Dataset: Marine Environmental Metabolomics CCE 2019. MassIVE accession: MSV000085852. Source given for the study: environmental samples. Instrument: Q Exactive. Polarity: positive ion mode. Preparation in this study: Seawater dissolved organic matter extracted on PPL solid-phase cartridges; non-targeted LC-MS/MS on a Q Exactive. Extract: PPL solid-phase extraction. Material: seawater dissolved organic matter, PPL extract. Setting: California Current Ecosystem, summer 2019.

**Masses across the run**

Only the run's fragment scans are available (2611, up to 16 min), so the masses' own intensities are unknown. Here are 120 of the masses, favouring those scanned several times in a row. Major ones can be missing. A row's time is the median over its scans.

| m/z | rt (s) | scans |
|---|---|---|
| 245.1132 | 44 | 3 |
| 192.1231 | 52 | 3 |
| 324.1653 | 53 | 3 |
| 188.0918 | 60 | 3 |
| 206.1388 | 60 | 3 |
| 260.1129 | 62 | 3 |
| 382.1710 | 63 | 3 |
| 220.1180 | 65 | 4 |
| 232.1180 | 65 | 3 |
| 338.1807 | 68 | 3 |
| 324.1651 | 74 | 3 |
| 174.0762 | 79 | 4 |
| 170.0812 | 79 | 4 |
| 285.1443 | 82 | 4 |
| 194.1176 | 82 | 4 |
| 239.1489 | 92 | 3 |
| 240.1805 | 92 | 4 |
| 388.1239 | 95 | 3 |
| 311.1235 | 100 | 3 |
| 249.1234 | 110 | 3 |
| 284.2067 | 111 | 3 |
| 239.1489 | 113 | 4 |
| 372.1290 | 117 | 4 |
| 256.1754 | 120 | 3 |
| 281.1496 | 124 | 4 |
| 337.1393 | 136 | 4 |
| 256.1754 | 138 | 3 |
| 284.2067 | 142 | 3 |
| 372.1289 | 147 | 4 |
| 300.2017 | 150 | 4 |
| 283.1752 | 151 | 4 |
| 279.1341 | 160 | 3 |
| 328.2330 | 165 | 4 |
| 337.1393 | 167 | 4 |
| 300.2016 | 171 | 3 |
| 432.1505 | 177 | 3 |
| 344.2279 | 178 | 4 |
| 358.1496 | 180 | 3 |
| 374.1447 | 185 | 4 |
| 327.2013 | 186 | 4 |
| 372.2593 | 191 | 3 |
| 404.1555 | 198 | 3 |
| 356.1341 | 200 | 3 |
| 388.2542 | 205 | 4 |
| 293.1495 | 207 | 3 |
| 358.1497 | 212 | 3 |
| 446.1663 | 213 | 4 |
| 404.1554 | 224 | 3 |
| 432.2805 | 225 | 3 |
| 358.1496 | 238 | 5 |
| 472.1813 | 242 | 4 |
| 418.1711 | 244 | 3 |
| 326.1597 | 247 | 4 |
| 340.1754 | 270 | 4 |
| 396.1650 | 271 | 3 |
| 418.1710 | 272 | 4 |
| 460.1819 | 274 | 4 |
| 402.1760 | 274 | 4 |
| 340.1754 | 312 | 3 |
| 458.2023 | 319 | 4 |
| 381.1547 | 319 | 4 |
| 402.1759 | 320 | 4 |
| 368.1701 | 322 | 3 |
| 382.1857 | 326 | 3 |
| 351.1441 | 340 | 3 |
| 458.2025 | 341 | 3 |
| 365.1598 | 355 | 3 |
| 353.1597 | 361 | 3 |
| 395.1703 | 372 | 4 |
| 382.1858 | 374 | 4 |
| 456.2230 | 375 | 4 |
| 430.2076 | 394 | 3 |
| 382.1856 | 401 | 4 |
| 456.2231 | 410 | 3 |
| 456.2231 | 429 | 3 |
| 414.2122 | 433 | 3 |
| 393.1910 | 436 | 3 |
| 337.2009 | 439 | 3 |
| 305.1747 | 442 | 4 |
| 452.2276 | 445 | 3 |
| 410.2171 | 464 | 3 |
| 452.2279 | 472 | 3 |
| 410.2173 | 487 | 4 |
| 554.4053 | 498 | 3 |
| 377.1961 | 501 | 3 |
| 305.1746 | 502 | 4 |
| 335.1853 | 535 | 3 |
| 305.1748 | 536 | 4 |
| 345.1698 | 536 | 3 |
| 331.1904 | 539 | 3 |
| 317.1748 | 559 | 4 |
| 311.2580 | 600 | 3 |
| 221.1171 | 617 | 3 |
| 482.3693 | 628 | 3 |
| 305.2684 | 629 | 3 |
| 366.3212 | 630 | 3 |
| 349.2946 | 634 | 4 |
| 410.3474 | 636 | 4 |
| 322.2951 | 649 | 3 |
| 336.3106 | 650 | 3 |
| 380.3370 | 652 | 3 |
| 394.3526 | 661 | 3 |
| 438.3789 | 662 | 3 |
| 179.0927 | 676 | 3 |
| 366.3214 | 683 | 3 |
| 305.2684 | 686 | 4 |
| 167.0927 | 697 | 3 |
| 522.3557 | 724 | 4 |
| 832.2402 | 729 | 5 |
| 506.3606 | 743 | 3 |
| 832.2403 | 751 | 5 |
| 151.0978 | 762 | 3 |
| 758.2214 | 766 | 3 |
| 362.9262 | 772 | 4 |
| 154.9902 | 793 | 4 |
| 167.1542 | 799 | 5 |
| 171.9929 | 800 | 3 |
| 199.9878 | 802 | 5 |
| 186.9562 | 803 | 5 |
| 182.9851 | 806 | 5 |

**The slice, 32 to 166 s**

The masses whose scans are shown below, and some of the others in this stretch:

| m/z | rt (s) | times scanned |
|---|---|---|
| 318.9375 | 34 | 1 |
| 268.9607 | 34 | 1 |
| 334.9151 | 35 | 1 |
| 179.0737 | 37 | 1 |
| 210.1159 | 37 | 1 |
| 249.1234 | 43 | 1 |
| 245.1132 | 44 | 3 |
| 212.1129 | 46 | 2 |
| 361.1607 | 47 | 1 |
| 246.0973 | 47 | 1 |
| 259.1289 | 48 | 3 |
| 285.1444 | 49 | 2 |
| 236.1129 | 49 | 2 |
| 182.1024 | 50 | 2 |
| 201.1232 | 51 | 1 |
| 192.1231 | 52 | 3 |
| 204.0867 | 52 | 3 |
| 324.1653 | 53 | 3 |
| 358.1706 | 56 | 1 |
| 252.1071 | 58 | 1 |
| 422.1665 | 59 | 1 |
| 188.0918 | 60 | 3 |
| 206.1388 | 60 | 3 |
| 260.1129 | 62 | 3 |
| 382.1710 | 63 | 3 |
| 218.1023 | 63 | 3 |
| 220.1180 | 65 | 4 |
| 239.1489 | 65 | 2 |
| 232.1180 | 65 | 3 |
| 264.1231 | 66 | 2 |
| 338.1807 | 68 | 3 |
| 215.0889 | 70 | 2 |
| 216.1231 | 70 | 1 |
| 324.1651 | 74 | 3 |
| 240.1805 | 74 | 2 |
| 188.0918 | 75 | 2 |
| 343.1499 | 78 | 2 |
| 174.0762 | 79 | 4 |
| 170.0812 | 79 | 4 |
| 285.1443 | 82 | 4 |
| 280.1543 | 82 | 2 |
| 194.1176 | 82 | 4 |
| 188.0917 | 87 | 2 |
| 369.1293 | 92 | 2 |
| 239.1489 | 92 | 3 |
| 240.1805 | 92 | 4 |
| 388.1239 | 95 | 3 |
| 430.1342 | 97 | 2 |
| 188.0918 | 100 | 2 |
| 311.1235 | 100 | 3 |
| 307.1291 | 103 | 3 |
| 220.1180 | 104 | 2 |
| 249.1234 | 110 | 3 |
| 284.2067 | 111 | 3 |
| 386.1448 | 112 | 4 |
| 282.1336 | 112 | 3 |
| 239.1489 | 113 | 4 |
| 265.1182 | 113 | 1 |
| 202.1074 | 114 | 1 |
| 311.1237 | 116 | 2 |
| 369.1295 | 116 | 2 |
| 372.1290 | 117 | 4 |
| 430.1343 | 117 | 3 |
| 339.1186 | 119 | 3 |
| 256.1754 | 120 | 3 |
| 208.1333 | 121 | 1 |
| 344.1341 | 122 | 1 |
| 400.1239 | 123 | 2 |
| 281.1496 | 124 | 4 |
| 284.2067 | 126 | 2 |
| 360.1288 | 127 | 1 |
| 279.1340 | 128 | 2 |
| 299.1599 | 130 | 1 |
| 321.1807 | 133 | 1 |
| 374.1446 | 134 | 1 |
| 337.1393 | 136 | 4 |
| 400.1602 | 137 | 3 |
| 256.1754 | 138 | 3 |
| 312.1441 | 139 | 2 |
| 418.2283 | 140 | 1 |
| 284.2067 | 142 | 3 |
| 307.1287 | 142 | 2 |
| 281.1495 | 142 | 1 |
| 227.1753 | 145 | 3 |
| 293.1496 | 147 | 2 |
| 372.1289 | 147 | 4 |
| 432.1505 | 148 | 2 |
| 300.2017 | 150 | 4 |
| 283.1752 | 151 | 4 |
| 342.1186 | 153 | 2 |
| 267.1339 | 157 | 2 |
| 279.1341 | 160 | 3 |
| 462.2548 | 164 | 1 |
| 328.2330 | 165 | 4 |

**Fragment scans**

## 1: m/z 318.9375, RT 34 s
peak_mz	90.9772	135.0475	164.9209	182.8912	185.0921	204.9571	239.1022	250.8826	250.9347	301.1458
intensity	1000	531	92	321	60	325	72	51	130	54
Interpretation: Reads as inorganic or metal-containing ion. Confidence 0.80.

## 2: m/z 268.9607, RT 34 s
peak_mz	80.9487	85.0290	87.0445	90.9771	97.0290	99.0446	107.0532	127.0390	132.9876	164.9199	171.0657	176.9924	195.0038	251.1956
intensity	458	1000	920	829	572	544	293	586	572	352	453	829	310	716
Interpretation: Reads as inorganic or metal-containing ion. This scan alone may not settle the call. Confidence 0.78.

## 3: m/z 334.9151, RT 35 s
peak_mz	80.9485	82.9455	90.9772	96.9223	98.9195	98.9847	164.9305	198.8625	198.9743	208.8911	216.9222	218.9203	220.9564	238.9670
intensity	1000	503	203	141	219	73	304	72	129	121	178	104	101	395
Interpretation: Reads as inorganic or metal-containing ion. Confidence 0.80.

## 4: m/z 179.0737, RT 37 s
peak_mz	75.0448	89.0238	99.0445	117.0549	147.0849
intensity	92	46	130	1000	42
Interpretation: [M]+ of C7H15O3S: (4-carboxy-3-hydroxybutyl)-dimethylsulfanium, C[S+](C)CCC(O)CC(=O)O, or an isomer much like it. Confidence 0.95.

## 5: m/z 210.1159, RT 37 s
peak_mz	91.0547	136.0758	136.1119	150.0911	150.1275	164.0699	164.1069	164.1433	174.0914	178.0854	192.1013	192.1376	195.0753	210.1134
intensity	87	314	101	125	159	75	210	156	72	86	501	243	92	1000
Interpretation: Tentative composition C8H20NO3S+. This ion alone may not settle the call.

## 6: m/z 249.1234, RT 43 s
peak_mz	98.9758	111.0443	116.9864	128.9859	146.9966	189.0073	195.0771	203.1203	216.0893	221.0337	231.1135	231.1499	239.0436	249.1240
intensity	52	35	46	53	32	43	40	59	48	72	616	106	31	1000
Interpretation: Mass differences fit H2O to 231.1135. Tentative composition C13H17N2O3+. Confidence 0.89.

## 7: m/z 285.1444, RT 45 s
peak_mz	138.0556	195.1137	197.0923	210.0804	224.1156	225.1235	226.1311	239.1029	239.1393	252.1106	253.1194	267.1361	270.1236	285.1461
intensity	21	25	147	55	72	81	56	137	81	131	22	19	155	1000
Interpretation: Mass differences fit CH4O to 253.1194, CH2O2 to 239.1393, C2H6O to 239.1029, C2H4O2 to 225.1235. Composition C13H21N2O5+; not identified further. Confidence 1.00. Class: Carboxylic acids and derivatives.

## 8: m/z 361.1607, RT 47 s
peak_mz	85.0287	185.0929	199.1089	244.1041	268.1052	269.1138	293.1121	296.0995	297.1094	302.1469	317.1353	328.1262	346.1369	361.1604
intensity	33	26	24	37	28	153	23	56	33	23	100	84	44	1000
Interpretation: Fragments: 317.1353 C13H21N2O7+, 269.1138 C12H17N2O5+, 244.1041 C7H18NO8+. Likely formula C15H24N2O8 ([M+H]+, ion C15H25N2O8+). Confidence 0.97.
Chance of each structure for C15H24N2O8 [M+H]+: COC1=C(NC(C(=O)O)C(C)O)CC(O)(CO)CC1=NC=C(O)CO (in silico) 6%; COC1=C(NCC(C)=O)CC(O)(CO)C(O)C1=NC(C(=O)O)C(C)O 4%; not listed 90%

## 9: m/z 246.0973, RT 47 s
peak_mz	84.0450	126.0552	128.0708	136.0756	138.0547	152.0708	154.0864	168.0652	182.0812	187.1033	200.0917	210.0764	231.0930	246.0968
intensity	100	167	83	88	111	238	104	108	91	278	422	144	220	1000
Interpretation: Peaks explained: 210.0764 C10H12NO4+, 200.0917 C9H14NO4+, 152.0708 C8H10NO2+, 126.0552 C6H8NO2+. Composition C10H16NO6+; not identified further. Confidence 0.98.

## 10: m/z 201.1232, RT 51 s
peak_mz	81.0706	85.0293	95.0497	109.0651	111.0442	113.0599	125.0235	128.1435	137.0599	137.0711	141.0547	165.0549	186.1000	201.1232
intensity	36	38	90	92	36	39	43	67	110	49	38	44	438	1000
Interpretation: Peaks explained: 137.0711 C7H9N2O+, 137.0599 C8H9O2+, 109.0651 C7H9O+, 95.0497 C6H7O+. Composition C9H17N2O3+; not identified further. Confidence 0.98.

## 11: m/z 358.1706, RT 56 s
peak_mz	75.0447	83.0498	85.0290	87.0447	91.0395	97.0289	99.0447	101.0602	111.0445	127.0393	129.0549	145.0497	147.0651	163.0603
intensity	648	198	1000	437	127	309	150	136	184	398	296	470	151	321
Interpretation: Fragment formulas: 145.0497 C6H9O4+, 87.0447 C4H7O2+, 85.0290 C4H5O2+, 75.0447 C3H7O2+. Likely formula C13H24O10 ([M+NH4]+, ion C13H28NO10+). Confidence 0.99.

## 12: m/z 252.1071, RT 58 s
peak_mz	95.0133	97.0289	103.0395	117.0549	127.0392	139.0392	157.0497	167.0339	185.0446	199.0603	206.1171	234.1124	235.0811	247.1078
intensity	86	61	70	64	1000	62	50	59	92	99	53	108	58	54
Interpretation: Likely formula C9H14O7 ([M+NH4]+, ion C9H18NO7+). Confidence 0.96.

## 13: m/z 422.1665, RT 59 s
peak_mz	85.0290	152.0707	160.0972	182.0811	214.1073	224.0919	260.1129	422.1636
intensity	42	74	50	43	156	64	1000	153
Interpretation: Likely formula C17H27NO11 ([M+H]+, ion C17H28NO11+). Confidence 0.85.

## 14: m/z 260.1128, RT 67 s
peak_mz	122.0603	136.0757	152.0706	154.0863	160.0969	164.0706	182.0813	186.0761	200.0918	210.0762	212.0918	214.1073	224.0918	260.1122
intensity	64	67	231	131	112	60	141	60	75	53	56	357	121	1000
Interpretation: Fragments: 224.0918 C11H14NO4+, 214.1073 C10H16NO4+, 182.0813 C9H12NO3+, 160.0969 C7H14NO3+, 154.0863 C8H12NO2+, 152.0706 C8H10NO2+. Likely formula C11H17NO6 ([M+H]+, ion C11H18NO6+). Confidence 0.97.

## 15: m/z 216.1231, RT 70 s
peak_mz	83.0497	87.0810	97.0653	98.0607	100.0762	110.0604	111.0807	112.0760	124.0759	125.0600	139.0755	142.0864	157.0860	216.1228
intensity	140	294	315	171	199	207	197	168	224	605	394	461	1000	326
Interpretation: Mass differences fit C3H9NO2 to 125.0600, C5H7NO3 to 87.0810. Likely formula C10H17NO4 ([M+H]+, ion C10H18NO4+). Confidence 0.88.

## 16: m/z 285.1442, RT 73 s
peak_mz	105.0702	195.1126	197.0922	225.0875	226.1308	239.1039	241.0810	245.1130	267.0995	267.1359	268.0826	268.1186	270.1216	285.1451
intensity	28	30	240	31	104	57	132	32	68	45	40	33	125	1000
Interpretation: Assigned product ions: 239.1039 C11H15N2O4+, 197.0922 C9H13N2O3+. Likely formula C13H20N2O5 ([M+H]+, ion C13H21N2O5+). Confidence 0.94. Class: Carboxylic acids and derivatives.
Chance of each structure for C13H20N2O5 [M+H]+: Palythene, CC=CNC1=C(OC)C(=NCC(=O)O)CC(O)(CO)C1 30%; not listed 70%

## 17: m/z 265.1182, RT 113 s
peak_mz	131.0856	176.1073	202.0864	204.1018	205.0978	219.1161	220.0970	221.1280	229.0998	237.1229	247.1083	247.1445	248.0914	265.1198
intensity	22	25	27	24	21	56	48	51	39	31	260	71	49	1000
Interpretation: Assigned product ions: 247.1083 C13H15N2O3+, 220.0970 C12H14NO3+, 204.1018 C12H14NO2+, 202.0864 C12H12NO2+, 176.1073 C11H14NO+, 131.0856 C10H11+. Composition C13H17N2O4+; not identified further. Possibly formed in the source. Confidence 0.99.

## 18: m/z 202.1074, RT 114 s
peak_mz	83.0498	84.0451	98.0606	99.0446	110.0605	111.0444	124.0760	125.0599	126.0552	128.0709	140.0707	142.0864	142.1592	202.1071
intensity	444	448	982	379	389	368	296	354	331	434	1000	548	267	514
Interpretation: Composition C9H16NO4+; not identified further. Possibly formed in the source. Confidence 1.00.

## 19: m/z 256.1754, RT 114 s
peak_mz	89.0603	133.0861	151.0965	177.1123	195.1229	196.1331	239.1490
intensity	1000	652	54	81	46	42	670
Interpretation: Fragments: 239.1490 C10H23O6+, 89.0603 C4H9O2+. pentaethylene glycol, OCCOCCOCCOCCOCCO; C10H22O6, [M+NH4]+. No standard was run. Confidence 0.91. Class: Organooxygen compounds.
Chance of each structure for C10H22O6 [M+NH4]+: pentaethylene glycol, OCCOCCOCCOCCOCCO 91%; not listed 9%

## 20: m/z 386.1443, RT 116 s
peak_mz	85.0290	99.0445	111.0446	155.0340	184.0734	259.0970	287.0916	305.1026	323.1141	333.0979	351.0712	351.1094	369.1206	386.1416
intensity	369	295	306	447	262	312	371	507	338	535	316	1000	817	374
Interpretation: Composition C17H24NO9+; not identified further. Confidence 1.00.

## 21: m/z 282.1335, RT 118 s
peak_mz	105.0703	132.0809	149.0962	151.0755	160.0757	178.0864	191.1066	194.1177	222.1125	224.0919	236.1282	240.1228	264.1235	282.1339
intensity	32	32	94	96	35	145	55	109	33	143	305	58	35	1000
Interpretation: Fragment formulas: 236.1282 C13H18NO3+, 224.0919 C11H14NO4+, 178.0864 C10H12NO2+. Likely formula C14H19NO5 ([M+H]+, ion C14H20NO5+). Confidence 0.96. Class: Carboxylic acids and derivatives.
Chance of each structure for C14H19NO5 [M+H]+: CC(=O)C=CC=C(C)C1CNC(C(=O)O)C1CC(=O)O (in silico) 22%; not listed 78%

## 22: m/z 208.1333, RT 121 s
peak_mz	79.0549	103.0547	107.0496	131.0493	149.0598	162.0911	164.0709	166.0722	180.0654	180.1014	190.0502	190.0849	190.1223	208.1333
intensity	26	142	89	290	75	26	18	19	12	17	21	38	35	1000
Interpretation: Peaks explained: 162.0911 C10H12NO+, 149.0598 C9H9O2+, 131.0493 C9H7O+, 107.0496 C7H7O+, 103.0547 C8H7+, 79.0549 C6H7+. Composition C12H18NO2+; not identified further. Confidence 1.00.

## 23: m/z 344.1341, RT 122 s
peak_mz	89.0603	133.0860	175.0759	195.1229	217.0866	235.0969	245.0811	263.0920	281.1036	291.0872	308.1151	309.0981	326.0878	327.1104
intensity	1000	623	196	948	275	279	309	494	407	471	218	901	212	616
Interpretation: Composition C15H22NO8+; not identified further. Confidence 1.00.

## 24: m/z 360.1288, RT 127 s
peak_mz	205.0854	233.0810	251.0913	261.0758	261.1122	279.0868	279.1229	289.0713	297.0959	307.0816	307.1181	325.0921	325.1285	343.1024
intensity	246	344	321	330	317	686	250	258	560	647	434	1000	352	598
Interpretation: Likely formula C15H18O9 ([M+NH4]+, ion C15H22NO9+). Confidence 0.97.

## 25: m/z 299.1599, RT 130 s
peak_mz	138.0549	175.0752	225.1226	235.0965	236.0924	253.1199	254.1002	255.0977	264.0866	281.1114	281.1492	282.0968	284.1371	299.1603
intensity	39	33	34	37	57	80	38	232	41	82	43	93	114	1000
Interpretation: Composition C14H23N2O5+; not identified further. Confidence 0.91.

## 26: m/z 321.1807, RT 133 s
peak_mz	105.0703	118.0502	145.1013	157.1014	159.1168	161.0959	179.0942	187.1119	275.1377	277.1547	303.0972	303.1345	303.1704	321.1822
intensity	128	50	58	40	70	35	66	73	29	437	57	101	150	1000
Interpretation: Mass differences fit H2O to 303.1704. Tentative composition C17H25N2O4+. Confidence 0.88.

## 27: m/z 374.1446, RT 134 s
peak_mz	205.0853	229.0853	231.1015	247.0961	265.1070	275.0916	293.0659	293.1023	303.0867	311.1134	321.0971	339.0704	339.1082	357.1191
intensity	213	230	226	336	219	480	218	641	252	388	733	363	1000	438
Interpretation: Likely formula C16H20O9 ([M+NH4]+, ion C16H24NO9+). Confidence 0.98.

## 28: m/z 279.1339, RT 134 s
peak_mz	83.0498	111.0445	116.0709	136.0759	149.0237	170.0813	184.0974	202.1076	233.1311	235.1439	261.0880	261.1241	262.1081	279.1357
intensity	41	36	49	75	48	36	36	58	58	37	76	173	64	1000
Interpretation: Composition C14H19N2O4+; not identified further. Confidence 0.99.

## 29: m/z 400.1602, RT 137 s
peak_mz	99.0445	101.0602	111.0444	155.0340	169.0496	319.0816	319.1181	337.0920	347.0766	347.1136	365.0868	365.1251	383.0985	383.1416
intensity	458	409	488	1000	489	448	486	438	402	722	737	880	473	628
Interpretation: Likely formula C18H22O9 ([M+NH4]+, ion C18H26NO9+). Confidence 0.98.

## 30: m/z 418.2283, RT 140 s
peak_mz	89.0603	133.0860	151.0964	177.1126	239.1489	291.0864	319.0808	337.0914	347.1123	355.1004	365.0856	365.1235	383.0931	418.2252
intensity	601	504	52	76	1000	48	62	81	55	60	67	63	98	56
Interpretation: Small ions: 133.0860 C6H13O3+, 89.0603 C4H9O2+. Commonly read as 133.0860 (polyethylene glycol unit), 89.0603 (polyethylene glycol unit), though other structures fit.

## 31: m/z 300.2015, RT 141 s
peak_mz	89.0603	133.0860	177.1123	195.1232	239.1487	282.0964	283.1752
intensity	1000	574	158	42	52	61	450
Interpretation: Hexaethylene glycol, OCCOCCOCCOCCOCCOCCO; C12H26O7, [M+NH4]+. No standard was run. Confidence 0.94.
Chance of each structure for C12H26O7 [M+NH4]+: Hexaethylene glycol, OCCOCCOCCOCCOCCOCCO 94%; not listed 6%

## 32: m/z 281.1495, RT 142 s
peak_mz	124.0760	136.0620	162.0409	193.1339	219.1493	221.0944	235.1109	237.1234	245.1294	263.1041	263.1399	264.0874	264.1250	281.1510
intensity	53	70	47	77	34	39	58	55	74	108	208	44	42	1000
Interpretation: Composition C14H21N2O4+; not identified further. Confidence 0.97.

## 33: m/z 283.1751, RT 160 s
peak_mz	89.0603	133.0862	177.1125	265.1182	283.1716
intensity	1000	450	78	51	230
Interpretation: This mass peaks at the same time as that of scan 31, and together they fit one molecule, C12H26O7, as [M+NH4]+ there and [M+H]+ here. Fragment formulas: 177.1125 C8H17O4+, 133.0862 C6H13O3+, 89.0603 C4H9O2+. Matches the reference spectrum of Hexaethylene glycol. Formula C12H26O7, ion [M+H]+, structure OCCOCCOCCOCCOCCOCCO. (Organooxygen compounds)

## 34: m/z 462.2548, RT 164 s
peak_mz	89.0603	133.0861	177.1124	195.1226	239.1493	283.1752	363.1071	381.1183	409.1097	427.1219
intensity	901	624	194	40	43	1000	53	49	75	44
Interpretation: Likely formula C18H36O12 ([M+NH4]+, ion C18H40NO12+). Confidence 0.97. Class: Organooxygen compounds.
Chance of each structure for C18H36O12 [M+NH4]+: OCCOCCOCCOCCOCCOCCOC1OC(CO)C(O)C(O)C1O (in silico) 20%; not listed 80%

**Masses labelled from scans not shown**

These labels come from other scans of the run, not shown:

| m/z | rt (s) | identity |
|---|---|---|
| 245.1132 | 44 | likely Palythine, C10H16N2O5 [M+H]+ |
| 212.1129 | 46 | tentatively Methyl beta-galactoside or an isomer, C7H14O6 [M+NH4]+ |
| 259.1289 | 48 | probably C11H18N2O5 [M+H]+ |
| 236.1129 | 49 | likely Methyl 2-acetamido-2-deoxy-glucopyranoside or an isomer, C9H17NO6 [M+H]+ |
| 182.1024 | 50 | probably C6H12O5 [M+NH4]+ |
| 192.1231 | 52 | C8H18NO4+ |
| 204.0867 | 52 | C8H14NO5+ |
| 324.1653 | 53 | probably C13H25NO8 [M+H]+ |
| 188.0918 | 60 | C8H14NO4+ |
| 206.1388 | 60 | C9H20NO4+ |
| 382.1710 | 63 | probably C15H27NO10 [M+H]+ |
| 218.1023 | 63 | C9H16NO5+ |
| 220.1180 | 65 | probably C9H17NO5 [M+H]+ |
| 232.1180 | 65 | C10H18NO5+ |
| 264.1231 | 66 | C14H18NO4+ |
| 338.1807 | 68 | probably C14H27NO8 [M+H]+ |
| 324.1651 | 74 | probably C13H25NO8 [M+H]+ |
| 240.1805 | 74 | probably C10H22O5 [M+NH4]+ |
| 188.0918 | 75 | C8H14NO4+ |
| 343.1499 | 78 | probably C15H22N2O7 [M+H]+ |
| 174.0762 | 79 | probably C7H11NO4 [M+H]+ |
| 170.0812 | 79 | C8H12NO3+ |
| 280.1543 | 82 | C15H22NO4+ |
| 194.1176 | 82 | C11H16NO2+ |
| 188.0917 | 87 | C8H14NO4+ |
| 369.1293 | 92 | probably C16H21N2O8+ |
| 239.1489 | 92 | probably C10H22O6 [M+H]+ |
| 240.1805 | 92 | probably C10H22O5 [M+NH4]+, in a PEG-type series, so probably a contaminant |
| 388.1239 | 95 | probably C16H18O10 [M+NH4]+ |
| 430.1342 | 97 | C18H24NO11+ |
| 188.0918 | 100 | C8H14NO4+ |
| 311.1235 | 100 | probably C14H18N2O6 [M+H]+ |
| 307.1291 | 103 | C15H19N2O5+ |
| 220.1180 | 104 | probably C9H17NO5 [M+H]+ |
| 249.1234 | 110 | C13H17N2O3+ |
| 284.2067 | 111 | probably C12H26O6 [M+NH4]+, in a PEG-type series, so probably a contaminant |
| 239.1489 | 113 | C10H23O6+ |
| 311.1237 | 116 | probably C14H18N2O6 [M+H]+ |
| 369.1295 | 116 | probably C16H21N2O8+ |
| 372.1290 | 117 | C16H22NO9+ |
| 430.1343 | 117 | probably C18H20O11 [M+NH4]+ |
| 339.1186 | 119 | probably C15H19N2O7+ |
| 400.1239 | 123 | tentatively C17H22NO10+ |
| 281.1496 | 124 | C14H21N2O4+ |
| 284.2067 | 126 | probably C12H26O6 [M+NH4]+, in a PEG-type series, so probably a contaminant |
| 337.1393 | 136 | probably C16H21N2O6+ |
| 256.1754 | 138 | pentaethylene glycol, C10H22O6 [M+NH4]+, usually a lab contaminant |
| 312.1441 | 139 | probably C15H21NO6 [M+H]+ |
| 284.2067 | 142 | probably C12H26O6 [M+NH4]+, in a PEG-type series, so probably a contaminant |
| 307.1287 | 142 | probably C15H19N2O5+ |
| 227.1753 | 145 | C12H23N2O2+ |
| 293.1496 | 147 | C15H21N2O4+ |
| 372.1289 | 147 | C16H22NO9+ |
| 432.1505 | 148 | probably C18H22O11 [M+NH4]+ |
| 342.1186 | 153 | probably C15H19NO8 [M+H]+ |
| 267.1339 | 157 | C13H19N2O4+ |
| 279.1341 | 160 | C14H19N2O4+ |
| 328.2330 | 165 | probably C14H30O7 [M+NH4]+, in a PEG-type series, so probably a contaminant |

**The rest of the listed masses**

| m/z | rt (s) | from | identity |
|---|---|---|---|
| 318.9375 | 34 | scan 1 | probably an inorganic or metal-containing ion |
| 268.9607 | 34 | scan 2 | probably an inorganic or metal-containing ion |
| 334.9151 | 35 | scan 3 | probably an inorganic or metal-containing ion |
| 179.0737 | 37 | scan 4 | (4-carboxy-3-hydroxybutyl)-dimethylsulfanium or an isomer, C7H15O3S [M]+ |
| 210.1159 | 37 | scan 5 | tentatively C8H20NO3S+ |
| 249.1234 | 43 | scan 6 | tentatively C13H17N2O3+ |
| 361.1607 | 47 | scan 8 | probably C15H24N2O8 [M+H]+ |
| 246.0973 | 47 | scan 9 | C10H16NO6+ |
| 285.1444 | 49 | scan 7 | C13H21N2O5+ |
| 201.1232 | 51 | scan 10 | C9H17N2O3+ |
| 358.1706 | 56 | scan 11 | probably C13H24O10 [M+NH4]+ |
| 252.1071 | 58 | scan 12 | probably C9H14O7 [M+NH4]+ |
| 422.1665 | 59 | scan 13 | probably C17H27NO11 [M+H]+ |
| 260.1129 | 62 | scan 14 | probably C11H17NO6 [M+H]+ |
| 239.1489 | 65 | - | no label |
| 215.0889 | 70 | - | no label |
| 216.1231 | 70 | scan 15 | probably C10H17NO4 [M+H]+ |
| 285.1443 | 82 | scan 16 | probably C13H20N2O5 [M+H]+ |
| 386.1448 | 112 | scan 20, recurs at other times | C17H24NO9+ (perhaps background, or a peak's tail) |
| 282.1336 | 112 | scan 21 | probably C14H19NO5 [M+H]+ |
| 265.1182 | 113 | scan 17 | C13H17N2O4+ |
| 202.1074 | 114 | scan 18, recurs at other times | C9H16NO4+ (perhaps background, or a peak's tail) |
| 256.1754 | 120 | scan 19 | pentaethylene glycol, C10H22O6 [M+NH4]+, usually a lab contaminant |
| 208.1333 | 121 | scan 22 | C12H18NO2+ |
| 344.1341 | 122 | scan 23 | C15H22NO8+ |
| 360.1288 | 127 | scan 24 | probably C15H18O9 [M+NH4]+ |
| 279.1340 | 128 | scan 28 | C14H19N2O4+ |
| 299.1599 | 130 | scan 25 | C14H23N2O5+ |
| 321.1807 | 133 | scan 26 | tentatively C17H25N2O4+ |
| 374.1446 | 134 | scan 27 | probably C16H20O9 [M+NH4]+ |
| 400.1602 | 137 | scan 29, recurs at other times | probably C18H22O9 [M+NH4]+ (perhaps background, or a peak's tail) |
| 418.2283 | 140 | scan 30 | no label |
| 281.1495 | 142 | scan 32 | C14H21N2O4+ |
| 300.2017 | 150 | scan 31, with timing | probably [M+NH4]+ of the molecule that gives 283.1752 (putatively Hexaethylene glycol), usually a lab contaminant |
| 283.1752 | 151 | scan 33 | putatively Hexaethylene glycol, C12H26O7 [M+H]+, usually a lab contaminant |
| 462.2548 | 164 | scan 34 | probably C18H36O12 [M+NH4]+ |

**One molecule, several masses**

- At 151 s, 2 masses probably come from one molecule, putatively Hexaethylene glycol (C12H26O7), usually a lab contaminant: 283.1752 [M+H]+ and 300.2017 [M+NH4]+.